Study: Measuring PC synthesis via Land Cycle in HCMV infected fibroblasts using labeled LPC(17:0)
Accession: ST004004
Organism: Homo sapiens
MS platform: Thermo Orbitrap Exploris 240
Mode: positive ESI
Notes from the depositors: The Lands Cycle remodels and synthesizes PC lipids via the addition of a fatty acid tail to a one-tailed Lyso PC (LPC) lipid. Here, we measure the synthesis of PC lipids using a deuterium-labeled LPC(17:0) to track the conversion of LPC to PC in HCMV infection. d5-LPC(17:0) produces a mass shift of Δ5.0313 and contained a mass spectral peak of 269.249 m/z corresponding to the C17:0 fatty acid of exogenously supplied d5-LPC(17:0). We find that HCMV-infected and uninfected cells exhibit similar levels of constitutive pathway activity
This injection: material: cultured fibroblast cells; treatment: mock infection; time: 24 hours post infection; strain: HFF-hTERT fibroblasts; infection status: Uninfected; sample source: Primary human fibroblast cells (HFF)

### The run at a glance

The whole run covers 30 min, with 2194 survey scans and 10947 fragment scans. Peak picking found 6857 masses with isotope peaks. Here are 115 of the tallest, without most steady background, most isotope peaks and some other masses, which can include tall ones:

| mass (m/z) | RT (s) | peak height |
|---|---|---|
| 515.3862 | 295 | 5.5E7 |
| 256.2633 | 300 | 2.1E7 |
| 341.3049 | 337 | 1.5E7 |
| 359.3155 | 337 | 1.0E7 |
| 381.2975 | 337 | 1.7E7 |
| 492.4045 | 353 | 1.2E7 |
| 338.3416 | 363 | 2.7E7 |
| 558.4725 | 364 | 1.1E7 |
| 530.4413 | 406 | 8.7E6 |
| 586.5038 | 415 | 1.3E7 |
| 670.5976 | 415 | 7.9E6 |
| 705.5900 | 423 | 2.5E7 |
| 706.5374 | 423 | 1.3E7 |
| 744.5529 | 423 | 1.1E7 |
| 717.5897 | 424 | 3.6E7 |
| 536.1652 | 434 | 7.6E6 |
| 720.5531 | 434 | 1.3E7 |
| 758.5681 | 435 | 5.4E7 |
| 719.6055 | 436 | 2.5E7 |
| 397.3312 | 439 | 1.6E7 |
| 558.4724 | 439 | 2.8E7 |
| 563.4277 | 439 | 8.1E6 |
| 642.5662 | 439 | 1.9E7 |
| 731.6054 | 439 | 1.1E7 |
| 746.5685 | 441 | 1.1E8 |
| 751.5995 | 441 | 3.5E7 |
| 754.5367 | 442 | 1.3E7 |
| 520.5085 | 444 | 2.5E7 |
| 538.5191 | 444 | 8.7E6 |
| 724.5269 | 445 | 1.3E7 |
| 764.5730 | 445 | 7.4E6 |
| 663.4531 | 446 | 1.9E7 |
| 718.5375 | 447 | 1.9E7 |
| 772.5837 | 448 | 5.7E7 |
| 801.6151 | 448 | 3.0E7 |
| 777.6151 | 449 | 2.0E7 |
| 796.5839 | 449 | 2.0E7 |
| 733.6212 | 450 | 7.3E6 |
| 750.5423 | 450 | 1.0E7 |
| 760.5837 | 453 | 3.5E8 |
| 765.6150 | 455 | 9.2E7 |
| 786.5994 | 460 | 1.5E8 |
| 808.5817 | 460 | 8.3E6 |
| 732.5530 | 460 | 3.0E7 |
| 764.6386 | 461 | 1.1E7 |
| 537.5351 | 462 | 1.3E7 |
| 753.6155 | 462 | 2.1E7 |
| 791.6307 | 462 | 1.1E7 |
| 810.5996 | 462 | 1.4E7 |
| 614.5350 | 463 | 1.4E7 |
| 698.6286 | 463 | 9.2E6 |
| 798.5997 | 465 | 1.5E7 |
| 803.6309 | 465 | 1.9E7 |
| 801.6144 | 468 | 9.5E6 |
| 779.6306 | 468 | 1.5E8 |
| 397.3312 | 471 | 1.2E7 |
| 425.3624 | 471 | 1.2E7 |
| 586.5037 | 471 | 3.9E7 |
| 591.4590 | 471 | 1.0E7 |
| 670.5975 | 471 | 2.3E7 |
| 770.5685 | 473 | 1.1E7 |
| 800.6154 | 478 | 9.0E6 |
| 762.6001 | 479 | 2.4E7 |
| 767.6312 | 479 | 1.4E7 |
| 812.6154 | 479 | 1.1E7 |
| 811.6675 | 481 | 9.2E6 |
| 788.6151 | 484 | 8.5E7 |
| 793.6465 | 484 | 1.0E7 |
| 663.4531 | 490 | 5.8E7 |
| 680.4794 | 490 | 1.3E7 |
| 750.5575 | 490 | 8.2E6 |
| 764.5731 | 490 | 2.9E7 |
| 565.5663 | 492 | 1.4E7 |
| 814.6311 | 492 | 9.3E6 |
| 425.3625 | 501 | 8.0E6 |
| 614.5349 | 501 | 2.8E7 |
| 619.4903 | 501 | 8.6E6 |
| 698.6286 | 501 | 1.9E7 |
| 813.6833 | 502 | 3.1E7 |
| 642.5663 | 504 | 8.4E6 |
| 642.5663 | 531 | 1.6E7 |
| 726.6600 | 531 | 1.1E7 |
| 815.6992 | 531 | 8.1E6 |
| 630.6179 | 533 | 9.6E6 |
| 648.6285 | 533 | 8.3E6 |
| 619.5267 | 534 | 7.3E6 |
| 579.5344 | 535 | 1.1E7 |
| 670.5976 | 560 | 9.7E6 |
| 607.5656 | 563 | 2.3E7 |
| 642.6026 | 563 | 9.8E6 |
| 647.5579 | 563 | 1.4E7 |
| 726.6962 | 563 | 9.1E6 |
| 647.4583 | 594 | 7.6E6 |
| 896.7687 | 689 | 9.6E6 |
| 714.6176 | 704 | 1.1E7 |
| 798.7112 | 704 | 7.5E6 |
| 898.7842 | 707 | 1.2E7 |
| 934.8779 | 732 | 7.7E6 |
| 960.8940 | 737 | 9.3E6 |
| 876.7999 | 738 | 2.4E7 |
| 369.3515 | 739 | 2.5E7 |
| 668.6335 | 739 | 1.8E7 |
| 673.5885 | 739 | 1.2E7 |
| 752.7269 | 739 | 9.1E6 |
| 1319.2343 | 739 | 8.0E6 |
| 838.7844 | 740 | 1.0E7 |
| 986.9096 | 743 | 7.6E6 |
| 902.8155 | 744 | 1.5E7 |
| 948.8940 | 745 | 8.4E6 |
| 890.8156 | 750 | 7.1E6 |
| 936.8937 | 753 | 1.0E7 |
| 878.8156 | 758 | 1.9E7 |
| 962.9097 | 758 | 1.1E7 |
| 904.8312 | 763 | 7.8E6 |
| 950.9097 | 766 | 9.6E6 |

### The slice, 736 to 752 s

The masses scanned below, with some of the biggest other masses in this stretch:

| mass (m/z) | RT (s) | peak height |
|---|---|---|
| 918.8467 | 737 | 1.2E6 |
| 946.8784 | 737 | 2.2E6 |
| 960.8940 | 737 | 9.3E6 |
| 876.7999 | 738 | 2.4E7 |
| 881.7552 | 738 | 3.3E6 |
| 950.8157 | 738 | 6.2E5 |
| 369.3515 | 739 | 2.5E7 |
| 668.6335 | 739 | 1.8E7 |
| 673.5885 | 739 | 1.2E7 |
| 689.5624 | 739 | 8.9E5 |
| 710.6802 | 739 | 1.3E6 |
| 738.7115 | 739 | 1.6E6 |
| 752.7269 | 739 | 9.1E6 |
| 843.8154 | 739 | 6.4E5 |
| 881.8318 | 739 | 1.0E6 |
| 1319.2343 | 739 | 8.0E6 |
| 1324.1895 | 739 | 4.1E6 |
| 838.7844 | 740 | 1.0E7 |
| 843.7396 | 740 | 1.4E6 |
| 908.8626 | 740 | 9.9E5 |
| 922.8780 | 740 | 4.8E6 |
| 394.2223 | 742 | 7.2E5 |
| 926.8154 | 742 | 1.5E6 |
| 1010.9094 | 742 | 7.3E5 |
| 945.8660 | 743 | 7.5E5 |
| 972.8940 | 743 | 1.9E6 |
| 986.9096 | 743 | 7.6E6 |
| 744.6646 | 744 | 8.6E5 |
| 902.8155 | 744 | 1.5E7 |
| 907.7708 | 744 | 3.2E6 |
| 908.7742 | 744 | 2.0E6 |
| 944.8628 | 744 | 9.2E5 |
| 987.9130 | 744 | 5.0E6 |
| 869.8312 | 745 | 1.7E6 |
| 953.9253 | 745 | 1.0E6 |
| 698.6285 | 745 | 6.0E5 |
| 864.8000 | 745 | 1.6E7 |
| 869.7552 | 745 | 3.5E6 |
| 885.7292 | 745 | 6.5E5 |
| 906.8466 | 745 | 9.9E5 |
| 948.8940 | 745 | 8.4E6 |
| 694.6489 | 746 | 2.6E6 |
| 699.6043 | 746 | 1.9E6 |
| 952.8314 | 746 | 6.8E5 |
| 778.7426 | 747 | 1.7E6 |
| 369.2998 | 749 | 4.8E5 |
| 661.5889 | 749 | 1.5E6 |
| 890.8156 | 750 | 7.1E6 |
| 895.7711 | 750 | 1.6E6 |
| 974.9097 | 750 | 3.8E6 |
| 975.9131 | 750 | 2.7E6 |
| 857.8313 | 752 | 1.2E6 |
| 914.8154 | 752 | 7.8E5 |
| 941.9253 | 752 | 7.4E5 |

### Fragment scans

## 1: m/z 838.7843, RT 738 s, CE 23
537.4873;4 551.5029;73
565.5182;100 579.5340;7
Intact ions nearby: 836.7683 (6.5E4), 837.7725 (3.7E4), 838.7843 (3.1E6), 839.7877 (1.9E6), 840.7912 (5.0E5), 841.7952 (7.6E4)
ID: triacylglycerol; TG 49:0; C52H100O6; [M+NH4]+.
Annotated peaks: 579.5340 C37H71O4+ | 565.5182 C36H69O4+ | 551.5029 C35H67O4+ | 537.4873 C34H65O4+

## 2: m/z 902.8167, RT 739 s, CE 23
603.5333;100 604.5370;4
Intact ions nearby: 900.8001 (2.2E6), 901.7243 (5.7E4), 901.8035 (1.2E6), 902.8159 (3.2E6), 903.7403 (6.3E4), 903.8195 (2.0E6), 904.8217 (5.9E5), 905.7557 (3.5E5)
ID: Lipid: TG 54:3 (C57H104O6, [M+NH4]+). Only the total of carbons and double bonds is known.
Annotated peaks: 603.5333 C39H71O4+

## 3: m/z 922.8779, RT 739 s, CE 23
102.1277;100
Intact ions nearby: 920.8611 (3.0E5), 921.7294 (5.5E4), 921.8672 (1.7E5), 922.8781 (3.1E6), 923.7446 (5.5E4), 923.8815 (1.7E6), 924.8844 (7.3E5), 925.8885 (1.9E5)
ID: Tentative composition C58H116NO6+. A better scan would help confirm this. Confidence 0.78.

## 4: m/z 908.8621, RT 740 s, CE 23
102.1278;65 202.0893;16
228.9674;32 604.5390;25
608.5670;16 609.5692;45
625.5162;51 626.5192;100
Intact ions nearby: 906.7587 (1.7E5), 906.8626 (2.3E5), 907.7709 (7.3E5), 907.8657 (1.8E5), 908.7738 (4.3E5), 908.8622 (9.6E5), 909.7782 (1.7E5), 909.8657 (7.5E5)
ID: Tentative composition C57H114NO6+.

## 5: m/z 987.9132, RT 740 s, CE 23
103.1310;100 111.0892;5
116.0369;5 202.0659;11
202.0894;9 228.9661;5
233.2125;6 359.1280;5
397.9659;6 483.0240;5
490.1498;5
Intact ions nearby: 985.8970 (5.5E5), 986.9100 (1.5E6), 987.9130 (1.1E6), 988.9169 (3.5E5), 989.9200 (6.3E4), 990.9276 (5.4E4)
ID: Tentative composition C63H120NO6+. What was isolated is the M+1 isotope of that ion.

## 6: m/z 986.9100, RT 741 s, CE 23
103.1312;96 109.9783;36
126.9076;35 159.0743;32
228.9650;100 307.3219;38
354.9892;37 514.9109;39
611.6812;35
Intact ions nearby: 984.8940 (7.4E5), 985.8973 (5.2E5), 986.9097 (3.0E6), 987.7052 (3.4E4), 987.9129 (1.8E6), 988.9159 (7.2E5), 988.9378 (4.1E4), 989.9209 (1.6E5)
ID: Tentative composition C63H120NO6+. Some main peaks are unassigned, so the spectrum may be mixed.

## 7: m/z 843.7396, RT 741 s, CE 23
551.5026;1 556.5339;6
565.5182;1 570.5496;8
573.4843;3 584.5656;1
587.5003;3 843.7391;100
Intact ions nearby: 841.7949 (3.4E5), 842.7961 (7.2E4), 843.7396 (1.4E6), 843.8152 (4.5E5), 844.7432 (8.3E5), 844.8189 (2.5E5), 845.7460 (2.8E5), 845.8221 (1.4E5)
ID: Comes out with scan 1, and the two masses fit one molecule, C52H100O6, as [M+NH4]+ there and [M+Na]+ here. That would make the ion C52H100NaO6+.

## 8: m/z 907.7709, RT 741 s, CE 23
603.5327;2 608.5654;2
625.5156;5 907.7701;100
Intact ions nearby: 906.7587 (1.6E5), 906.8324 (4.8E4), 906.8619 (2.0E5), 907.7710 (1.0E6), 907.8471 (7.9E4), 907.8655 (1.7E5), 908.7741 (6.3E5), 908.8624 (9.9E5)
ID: Elutes with scan 2, and the two masses fit one molecule, C57H104O6, as [M+NH4]+ there and [M+Na]+ here. That would make the ion C57H104NaO6+.
Annotated peaks: 907.7701 precursor | 625.5156 C39H70NaO4+

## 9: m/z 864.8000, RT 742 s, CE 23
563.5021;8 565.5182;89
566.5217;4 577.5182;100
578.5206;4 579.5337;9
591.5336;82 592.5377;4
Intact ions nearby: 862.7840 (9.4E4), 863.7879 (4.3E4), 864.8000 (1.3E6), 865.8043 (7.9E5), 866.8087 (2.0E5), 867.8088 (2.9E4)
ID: Level 3: TG 51:1 | C54H102O6 | [M+NH4]+.
Annotated peaks: 591.5336 C38H71O4+ | 579.5337 C37H71O4+ | 577.5182 C37H69O4+ | 565.5182 C36H69O4+ | 563.5021 C36H67O4+

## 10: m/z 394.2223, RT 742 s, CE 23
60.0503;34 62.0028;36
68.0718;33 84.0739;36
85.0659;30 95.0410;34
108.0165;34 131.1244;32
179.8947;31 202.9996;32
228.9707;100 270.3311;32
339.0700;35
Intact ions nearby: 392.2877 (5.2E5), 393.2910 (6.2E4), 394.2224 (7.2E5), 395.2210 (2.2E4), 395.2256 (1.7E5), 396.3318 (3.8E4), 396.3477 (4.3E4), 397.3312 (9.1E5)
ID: Tentative composition C21H32NO6+. This ion alone may not settle the call. Some main peaks are unassigned, so the spectrum may be mixed.

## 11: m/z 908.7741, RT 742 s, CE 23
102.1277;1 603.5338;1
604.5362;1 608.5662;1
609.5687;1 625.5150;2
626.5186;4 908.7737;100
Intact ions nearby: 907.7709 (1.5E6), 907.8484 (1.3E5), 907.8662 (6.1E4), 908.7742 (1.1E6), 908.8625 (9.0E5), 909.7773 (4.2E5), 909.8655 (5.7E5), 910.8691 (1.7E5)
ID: Ion formula C57H104NaO6+; adduct and structure open. What was isolated is the M+1 isotope of that ion.

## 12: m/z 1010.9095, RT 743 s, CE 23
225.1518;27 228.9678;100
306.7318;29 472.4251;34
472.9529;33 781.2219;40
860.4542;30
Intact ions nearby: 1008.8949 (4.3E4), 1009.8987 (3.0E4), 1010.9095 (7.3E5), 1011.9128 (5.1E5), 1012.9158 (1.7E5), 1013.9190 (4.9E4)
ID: Tentative composition C65H120NO6+. Some main peaks are unassigned, so the spectrum may be mixed.

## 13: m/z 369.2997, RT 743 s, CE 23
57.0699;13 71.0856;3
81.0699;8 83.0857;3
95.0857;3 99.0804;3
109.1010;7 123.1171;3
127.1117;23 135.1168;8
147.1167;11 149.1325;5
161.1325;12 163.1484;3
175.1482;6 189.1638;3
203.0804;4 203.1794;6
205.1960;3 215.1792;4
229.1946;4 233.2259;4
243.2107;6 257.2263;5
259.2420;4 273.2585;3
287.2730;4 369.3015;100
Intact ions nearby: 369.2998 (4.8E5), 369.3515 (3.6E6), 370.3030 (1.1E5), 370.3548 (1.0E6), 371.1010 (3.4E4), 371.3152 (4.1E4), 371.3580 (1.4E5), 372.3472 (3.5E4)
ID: Tentative composition C22H41O4+. The spectrum may be mixed.
Annotated peaks: 369.3015 precursor | 287.2730 C21H35+ | 273.2585 C20H33+ | 259.2420 C19H31+ | 257.2263 C19H29+ | 233.2259 C17H29+ | 205.1960 C15H25+ | 189.1638 C14H21+ | 175.1482 C13H19+ | 163.1484 C12H19+ | 161.1325 C12H17+ | 149.1325 C11H17+ | 147.1167 C11H15+ | 135.1168 C10H15+ | 127.1117 C8H15O+ | 123.1171 C9H15+ | 109.1010 C8H13+ | 99.0804 C6H11O+ | 95.0857 C7H11+ | 83.0857 C6H11+ | 81.0699 C6H9+ | 71.0856 C5H11+ | 57.0699 C4H9+

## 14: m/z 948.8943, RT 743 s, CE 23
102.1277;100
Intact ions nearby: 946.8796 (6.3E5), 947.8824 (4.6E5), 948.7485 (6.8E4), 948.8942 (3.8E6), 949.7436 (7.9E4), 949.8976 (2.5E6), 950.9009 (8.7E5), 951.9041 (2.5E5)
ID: Tentative composition C60H118NO6+. A better scan would help confirm this. Confidence 0.78.

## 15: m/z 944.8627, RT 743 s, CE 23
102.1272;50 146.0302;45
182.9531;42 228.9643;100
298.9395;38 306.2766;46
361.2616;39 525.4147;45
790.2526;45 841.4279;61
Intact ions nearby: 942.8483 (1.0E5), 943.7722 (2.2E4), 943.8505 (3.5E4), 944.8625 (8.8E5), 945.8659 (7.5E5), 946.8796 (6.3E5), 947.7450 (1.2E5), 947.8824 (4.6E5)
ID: Tentative composition C60H114NO6+.

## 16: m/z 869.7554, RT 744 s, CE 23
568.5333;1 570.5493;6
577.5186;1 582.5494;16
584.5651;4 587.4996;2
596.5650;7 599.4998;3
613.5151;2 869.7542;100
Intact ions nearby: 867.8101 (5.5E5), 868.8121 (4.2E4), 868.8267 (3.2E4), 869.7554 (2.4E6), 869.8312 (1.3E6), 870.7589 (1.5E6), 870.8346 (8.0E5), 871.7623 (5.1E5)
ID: Elutes with scan 9, and the two masses fit one molecule, C54H102O6, as [M+NH4]+ there and [M+Na]+ here. That would make the ion C54H102NaO6+.

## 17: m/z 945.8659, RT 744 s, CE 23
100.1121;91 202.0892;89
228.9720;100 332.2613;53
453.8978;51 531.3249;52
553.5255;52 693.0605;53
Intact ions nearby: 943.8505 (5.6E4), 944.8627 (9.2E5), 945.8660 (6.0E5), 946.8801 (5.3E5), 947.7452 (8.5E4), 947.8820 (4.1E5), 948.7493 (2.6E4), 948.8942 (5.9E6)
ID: Tentative composition C60H114NO6+. What was isolated is the M+1 isotope of that ion.

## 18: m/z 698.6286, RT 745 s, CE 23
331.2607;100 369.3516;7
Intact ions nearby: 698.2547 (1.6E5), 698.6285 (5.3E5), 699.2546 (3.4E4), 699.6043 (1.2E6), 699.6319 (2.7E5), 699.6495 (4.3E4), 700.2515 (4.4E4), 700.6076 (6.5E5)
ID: Tentative composition C42H84NO6+. A better scan would help confirm this.

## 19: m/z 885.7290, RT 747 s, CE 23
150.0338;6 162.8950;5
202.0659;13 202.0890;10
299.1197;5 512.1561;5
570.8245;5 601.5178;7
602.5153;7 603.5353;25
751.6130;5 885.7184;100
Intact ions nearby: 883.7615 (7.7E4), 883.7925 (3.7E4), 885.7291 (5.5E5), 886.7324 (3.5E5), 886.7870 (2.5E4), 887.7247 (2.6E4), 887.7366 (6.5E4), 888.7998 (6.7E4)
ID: Elutes with scan 9, and together they fit one molecule, C54H102O6, as [M+NH4]+ there and [M+K]+ here. That would make the ion C54H102KO6+.

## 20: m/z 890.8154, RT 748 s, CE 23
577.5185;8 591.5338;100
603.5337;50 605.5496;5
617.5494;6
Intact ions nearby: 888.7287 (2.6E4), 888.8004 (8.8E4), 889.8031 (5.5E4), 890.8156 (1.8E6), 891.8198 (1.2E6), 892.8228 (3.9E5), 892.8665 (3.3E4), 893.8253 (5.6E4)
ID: Lipid: TG 53:2 (C56H104O6, [M+NH4]+). Only the total of carbons and double bonds is known.
Annotated peaks: 617.5494 C40H73O4+ | 605.5496 C39H73O4+ | 603.5337 C39H71O4+ | 591.5338 C38H71O4+ | 577.5185 C37H69O4+

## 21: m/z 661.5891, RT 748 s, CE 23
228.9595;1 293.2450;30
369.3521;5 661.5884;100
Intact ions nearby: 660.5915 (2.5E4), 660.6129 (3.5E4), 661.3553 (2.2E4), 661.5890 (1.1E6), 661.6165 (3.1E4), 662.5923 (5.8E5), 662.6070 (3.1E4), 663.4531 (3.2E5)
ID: [M+Na]+ of C44H78O2; probably CCCCCCCCCCCCCCCCC(=O)OC1CCC2(C)C(=CCC3C2CCC2(C)C(C(C)CCCC(C)C)CCC32)C1 or a near isomer. This ion alone may not settle the call. Confidence 0.77.
Annotated peaks: 661.5884 precursor | 369.3521 C27H45+ | 293.2450 C17H34NaO2+

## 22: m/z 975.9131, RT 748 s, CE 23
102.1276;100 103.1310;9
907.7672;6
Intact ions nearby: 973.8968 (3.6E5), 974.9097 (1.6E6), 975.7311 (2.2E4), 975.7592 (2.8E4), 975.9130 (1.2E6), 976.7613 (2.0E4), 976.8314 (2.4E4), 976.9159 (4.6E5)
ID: Tentative composition C62H120NO6+. What was isolated is the M+1 isotope of that ion. Confidence 0.81.

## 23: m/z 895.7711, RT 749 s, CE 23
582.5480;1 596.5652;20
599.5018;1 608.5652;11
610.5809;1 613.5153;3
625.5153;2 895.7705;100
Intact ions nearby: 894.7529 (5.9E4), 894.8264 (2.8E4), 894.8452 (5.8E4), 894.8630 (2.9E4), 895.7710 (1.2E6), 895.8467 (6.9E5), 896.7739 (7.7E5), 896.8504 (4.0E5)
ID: Appears at about the same time as scan 20, and together they fit one molecule, C56H104O6, as [M+NH4]+ there and [M+Na]+ here. That would make the ion C56H104NaO6+.

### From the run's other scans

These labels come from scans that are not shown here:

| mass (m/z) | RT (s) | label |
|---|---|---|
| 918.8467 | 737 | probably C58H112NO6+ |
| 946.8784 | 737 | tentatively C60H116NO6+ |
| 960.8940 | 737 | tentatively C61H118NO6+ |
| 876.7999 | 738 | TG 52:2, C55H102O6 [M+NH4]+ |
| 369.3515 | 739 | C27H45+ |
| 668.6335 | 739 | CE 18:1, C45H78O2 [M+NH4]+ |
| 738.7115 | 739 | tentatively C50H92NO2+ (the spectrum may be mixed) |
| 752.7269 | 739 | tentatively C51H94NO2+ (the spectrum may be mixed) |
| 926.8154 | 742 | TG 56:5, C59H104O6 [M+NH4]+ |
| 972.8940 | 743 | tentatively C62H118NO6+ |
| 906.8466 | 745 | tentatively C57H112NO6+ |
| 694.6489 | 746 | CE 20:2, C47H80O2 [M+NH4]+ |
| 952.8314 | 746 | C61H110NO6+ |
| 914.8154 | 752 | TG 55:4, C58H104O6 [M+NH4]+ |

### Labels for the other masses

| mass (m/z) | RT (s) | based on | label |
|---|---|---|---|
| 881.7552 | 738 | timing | probably [M+Na]+ of the molecule that gives 876.7999 (TG 52:2) |
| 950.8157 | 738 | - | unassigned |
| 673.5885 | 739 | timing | probably [M+Na]+ of the molecule that gives 668.6335 (CE 18:1) |
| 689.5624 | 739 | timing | probably [M+K]+ of the molecule that gives 668.6335 (CE 18:1) |
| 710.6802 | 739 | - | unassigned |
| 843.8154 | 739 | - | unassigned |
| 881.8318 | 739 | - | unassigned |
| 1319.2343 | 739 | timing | probably [2M+NH4]+ of the molecule that gives 668.6335 (CE 18:1) |
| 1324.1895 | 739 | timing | probably [2M+Na]+ of the molecule that gives 668.6335 (CE 18:1) |
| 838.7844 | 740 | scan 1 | TG 49:0, C52H100O6 [M+NH4]+ |
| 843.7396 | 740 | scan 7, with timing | probably [M+Na]+ of the molecule that gives 838.7844 (TG 49:0) |
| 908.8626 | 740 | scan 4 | tentatively C57H114NO6+ |
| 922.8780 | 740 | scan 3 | tentatively C58H116NO6+ |
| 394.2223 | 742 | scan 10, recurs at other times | tentatively C21H32NO6+ (the spectrum may be mixed) (perhaps background, or a peak's tail) |
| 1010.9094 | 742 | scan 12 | tentatively C65H120NO6+ (the spectrum may be mixed) |
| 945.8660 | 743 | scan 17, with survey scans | probably an isotope peak of 944.8628 |
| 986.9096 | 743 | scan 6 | tentatively C63H120NO6+ (the spectrum may be mixed) |
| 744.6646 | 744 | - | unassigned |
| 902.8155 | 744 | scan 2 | TG 54:3, C57H104O6 [M+NH4]+ |
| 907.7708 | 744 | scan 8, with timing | probably [M+Na]+ of the molecule that gives 902.8155 (TG 54:3) |
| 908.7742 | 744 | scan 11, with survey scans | probably an isotope peak of 907.7708 |
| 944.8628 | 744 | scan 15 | tentatively C60H114NO6+ |
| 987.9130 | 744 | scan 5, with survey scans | probably an isotope peak of 986.9096 |
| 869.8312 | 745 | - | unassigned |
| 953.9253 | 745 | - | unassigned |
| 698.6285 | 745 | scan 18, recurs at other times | tentatively C42H84NO6+ (perhaps background, or a peak's tail) |
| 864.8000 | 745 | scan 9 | TG 51:1, C54H102O6 [M+NH4]+ |
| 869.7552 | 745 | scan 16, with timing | probably [M+Na]+ of the molecule that gives 864.8000 (TG 51:1) |
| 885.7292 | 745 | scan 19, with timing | probably [M+K]+ of the molecule that gives 864.8000 (TG 51:1) |
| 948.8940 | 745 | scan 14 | tentatively C60H118NO6+ |
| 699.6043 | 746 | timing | probably [M+Na]+ of the molecule that gives 694.6489 (CE 20:2) |
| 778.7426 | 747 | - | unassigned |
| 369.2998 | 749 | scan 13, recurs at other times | tentatively C22H41O4+ (the spectrum may be mixed) (perhaps background, or a peak's tail) |
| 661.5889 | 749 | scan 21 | likely CCCCCCCCCCCCCCCCC(=O)OC1CCC2(C)C(=CCC3C2CCC2(C)C(C(C)CCCC(C)C)CCC32)C1 or an isomer, C44H78O2 [M+Na]+, often an added standard |
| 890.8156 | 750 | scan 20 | TG 53:2, C56H104O6 [M+NH4]+ |
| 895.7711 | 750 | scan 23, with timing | probably [M+Na]+ of the molecule that gives 890.8156 (TG 53:2) |
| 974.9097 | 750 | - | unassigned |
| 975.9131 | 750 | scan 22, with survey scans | probably an isotope peak of 974.9097 |
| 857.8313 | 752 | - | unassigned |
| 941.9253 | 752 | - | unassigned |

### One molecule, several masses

- At 738 s, 2 masses probably come from one molecule, TG 52:2 (C55H102O6): 876.7999 [M+NH4]+ and 881.7552 [M+Na]+.
- At 739 s, 5 masses probably come from one molecule, CE 18:1 (C45H78O2): 668.6335 [M+NH4]+, 673.5885 [M+Na]+, 689.5624 [M+K]+, 1324.1895 [2M+Na]+ and 1319.2343 [2M+NH4]+.
- At 740 s, 2 masses probably come from one molecule, TG 49:0 (C52H100O6): 838.7844 [M+NH4]+ and 843.7396 [M+Na]+.
- At 744 s, 2 masses probably come from one molecule, TG 54:3 (C57H104O6): 902.8155 [M+NH4]+ and 907.7708 [M+Na]+.
- At 745 s, 3 masses probably come from one molecule, TG 51:1 (C54H102O6): 864.8000 [M+NH4]+, 869.7552 [M+Na]+ and 885.7292 [M+K]+.
- At 746 s, 2 masses probably come from one molecule, CE 20:2 (C47H80O2): 694.6489 [M+NH4]+ and 699.6043 [M+Na]+.
- At 750 s, 2 masses probably come from one molecule, TG 53:2 (C56H104O6): 890.8156 [M+NH4]+ and 895.7711 [M+Na]+.